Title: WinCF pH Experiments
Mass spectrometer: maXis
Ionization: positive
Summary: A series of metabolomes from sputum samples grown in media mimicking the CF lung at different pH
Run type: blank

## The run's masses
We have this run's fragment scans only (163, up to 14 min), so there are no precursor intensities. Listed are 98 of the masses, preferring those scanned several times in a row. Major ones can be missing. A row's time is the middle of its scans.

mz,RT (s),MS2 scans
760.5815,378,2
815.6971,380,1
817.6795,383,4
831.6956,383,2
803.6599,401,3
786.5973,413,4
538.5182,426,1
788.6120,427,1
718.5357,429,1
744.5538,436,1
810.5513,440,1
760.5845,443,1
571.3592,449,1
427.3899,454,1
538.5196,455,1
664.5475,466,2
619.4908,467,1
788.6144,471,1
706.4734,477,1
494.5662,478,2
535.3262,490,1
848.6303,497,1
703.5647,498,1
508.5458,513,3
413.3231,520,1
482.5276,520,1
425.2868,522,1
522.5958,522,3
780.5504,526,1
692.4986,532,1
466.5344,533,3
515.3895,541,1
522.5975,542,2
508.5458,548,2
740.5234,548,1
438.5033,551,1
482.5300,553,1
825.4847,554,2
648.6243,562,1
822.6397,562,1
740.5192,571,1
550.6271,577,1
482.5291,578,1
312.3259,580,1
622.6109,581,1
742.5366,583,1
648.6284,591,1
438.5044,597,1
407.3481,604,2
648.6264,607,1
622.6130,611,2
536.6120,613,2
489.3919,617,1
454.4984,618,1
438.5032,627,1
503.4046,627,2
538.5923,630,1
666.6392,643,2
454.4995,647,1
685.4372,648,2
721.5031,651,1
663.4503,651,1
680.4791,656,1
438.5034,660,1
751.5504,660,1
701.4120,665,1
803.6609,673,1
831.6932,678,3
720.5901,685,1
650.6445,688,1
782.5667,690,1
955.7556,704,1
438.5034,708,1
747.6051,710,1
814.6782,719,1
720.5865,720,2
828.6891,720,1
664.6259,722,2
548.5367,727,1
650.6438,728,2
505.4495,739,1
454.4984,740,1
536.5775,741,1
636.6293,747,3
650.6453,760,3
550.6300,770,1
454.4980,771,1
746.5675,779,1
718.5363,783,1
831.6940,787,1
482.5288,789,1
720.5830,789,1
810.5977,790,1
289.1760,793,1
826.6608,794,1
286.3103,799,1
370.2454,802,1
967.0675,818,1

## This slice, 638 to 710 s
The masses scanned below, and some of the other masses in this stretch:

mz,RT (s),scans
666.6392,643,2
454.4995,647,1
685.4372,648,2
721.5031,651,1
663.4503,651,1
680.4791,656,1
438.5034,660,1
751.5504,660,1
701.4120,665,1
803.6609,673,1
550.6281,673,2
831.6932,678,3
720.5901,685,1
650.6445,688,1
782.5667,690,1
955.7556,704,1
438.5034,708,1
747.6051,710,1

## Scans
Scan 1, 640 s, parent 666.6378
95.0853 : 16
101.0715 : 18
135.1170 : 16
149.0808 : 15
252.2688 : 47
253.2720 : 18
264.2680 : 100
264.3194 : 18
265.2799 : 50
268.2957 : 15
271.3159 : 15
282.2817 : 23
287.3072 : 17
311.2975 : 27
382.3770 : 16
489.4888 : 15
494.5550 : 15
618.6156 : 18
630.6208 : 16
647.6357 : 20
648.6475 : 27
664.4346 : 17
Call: Tentatively the lipid Cer 42:1;O3 (C42H83NO4, [M+H]+).

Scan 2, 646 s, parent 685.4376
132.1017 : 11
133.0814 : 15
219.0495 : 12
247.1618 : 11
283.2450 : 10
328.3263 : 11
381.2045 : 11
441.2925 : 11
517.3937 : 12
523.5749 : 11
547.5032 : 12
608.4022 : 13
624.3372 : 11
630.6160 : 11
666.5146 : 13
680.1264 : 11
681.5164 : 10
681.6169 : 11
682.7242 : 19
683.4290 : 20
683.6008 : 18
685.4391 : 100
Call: Ion formula probably C42H63NaO4P+. Another ion of the same compound would help confirm this.

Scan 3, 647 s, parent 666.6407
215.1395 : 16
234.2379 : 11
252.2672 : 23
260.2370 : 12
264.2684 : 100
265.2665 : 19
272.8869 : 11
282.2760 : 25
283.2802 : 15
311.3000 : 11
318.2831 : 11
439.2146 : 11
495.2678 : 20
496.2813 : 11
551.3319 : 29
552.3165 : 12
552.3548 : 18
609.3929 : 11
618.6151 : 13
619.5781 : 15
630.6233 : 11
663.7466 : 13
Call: Ion C42H84NO4+, likely [M+H]+ of C42H83NO4; structure open. Some main peaks are unassigned, so the spectrum may be mixed.

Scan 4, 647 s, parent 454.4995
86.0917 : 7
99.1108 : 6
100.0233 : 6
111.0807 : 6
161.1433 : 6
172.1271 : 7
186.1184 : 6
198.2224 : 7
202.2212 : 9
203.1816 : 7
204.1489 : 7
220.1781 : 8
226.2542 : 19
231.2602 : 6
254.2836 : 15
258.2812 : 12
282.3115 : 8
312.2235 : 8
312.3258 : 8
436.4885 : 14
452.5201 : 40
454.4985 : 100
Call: The ion is C30H64NO+. A better scan would help confirm this.

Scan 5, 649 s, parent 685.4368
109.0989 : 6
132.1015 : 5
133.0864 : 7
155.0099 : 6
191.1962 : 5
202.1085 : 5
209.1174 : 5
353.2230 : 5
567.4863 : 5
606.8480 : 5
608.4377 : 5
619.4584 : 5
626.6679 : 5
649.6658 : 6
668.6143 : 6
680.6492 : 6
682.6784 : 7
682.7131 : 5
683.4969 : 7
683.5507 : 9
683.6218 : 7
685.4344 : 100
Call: Ion formula probably C42H63NaO4P+. Another ion of the same compound would help confirm this.

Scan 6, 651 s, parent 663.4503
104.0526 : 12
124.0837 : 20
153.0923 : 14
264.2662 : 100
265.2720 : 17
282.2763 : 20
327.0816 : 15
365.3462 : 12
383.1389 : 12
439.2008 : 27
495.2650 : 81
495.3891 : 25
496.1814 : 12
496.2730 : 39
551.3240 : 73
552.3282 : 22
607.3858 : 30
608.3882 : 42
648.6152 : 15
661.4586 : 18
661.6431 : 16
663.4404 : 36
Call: Ion formula probably C42H64O4P+. Some main peaks are unassigned, so the spectrum may be mixed.

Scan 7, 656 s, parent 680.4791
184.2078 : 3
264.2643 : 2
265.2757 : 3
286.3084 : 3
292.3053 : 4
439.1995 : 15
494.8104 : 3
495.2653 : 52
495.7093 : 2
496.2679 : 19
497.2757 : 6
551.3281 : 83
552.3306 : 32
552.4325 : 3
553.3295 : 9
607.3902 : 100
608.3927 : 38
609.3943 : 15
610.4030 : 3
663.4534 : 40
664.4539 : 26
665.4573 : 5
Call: [M+NH4]+ of C42H63O4P, probably Tris(2,4-di-tert-butylphenyl)phosphate, CC(C)(C)c1ccc(OP(=O)(Oc2ccc(C(C)(C)C)cc2C(C)(C)C)Oc2ccc(C(C)(C)C)cc2C(C)(C)C)c(C(C)(C)C)c1. Estimated probability 0.74. Likely class: Organic phosphoric acids and derivatives.
Fragment ions: 495.2653 C30H40O4P+ loss of C12H27N; 551.3281 C34H48O4P+ loss of C8H19N; 607.3902 C38H56O4P+ loss of C4H11N; 663.4534 C42H64O4P+ loss of NH3
Candidates for C42H63O4P [M+NH4]+, with the chance of each: Tris(2,4-di-tert-butylphenyl)phosphate, CC(C)(C)c1ccc(OP(=O)(Oc2ccc(C(C)(C)C)cc2C(C)(C)C)Oc2ccc(C(C)(C)C)cc2C(C)(C)C)c(C(C)(C)C)c1 0.74; something else 0.26

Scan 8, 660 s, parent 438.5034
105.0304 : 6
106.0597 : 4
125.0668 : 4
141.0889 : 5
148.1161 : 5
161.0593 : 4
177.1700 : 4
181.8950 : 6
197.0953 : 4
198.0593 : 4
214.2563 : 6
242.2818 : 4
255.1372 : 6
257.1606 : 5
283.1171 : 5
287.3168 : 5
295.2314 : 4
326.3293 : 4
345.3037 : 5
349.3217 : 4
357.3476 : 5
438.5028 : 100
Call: Ion formula probably C30H64N+.

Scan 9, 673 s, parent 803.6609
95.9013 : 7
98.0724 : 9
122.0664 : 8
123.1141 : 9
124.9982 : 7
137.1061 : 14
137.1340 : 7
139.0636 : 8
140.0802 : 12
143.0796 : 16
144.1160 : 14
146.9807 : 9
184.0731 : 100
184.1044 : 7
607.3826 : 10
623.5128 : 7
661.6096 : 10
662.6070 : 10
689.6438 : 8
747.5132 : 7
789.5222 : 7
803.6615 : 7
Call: Ion formula probably C45H92N2O7P+. Estimated probability 0.74. Likely class: Glycerophospholipids.
Fragment ions: 124.9982 C4HN2O3+; 137.1061 C8H13N2+; 623.5128 C33H72N2O6P+ loss of C12H20O; 662.6070 C42H80NO4+; 803.6615 precursor

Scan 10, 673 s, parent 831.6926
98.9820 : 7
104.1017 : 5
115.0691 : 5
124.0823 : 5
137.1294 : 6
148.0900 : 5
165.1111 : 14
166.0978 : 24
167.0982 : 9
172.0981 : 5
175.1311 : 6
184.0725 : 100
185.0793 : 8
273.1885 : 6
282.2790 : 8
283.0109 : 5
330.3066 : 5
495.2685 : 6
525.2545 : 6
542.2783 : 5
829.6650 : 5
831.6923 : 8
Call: Tentatively the lipid SM 42:1;O3 (C47H95N2O7P, [M+H]+). Estimated probability 0.57.
Fragment ions: 165.1111 C7H17O4+; 166.0978 C10H14O2+•; 282.2790 C18H36NO+; 831.6923 precursor

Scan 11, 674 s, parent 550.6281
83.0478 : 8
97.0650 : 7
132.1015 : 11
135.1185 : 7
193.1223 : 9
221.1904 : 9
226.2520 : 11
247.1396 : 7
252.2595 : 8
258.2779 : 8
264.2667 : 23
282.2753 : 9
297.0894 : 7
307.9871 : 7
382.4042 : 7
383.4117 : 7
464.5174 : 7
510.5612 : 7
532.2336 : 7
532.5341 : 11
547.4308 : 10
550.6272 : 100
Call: Ion formula probably C38H80N+.

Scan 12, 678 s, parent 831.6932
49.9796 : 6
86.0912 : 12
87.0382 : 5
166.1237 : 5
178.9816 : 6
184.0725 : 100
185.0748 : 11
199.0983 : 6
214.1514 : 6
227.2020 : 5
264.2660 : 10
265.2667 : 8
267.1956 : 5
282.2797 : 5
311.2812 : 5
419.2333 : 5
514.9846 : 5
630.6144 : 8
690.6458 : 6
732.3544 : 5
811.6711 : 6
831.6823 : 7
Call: Tentatively the lipid SM 42:1;O3 (C47H95N2O7P, [M+H]+). Estimated probability 0.64.
Fragment ions: 267.1956 C16H27O3+; 282.2797 C18H36NO+; 630.6144 C42H80NO2+

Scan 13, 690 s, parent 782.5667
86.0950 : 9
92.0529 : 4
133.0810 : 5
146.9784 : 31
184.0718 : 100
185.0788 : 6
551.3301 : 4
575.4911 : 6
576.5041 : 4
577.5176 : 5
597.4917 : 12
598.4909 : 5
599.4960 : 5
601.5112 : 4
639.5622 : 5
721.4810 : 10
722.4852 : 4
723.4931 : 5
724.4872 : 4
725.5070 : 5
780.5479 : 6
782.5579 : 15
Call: Ion formula probably C44H81NO8P+. Estimated probability 0.70. Likely class: Glycerophospholipids.
Fragment ions: 577.5176 C37H69O4+; 723.4931 C41H72O8P+ loss of C3H9N; 724.4872 C40H71NO8P+ loss of C4H10; 725.5070 C41H74O8P+ loss of C3H7N

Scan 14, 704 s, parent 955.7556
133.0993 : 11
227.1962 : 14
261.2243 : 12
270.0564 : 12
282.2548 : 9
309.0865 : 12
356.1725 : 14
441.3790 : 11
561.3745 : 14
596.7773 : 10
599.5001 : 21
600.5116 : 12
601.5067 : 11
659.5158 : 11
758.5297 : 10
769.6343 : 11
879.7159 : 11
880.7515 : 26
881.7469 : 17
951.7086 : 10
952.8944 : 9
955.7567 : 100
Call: Ion formula probably C57H104NaO9+.
Fragment ions: 601.5067 C35H69O7+; 758.5297 C43H75NaO9+•; 881.7469 C53H101O9+ loss of C4H3Na; 955.7567 precursor

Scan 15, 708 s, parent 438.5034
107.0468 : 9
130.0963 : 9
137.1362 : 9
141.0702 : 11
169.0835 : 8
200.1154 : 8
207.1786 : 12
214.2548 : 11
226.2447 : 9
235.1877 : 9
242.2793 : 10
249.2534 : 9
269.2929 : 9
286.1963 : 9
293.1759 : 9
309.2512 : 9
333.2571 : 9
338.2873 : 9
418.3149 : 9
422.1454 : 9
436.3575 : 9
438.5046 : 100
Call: Ion formula probably C30H64N+.

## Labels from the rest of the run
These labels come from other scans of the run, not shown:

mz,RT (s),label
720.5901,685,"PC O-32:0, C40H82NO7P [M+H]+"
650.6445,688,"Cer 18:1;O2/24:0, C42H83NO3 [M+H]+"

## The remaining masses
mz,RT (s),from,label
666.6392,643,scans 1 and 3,"tentatively Cer 42:1;O3, C42H83NO4 [M+H]+"
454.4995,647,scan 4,probably C30H64NO+
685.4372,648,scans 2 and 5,tentatively C42H63NaO4P+
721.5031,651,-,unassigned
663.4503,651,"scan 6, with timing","probably [M+H]+ of the molecule that gives 680.4791 (likely Tris(2,4-di-tert-butylphenyl)phosphate), usually a lab contaminant"
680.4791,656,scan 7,"likely Tris(2,4-di-tert-butylphenyl)phosphate, C42H63O4P [M+NH4]+, usually a lab contaminant"
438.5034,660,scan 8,tentatively C30H64N+
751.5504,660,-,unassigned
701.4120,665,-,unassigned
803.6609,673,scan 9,tentatively C45H92N2O7P+
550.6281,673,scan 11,tentatively C38H80N+
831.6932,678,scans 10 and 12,"tentatively SM 42:1;O3, C47H95N2O7P [M+H]+"
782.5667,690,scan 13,tentatively C44H81NO8P+
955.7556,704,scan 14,tentatively C57H104NaO9+
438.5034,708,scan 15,tentatively C30H64N+
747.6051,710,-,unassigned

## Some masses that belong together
- At 656 s, 2 masses probably come from one molecule, likely Tris(2,4-di-tert-butylphenyl)phosphate (C42H63O4P), usually a lab contaminant: 680.4791 [M+NH4]+ and 663.4503 [M+H]+.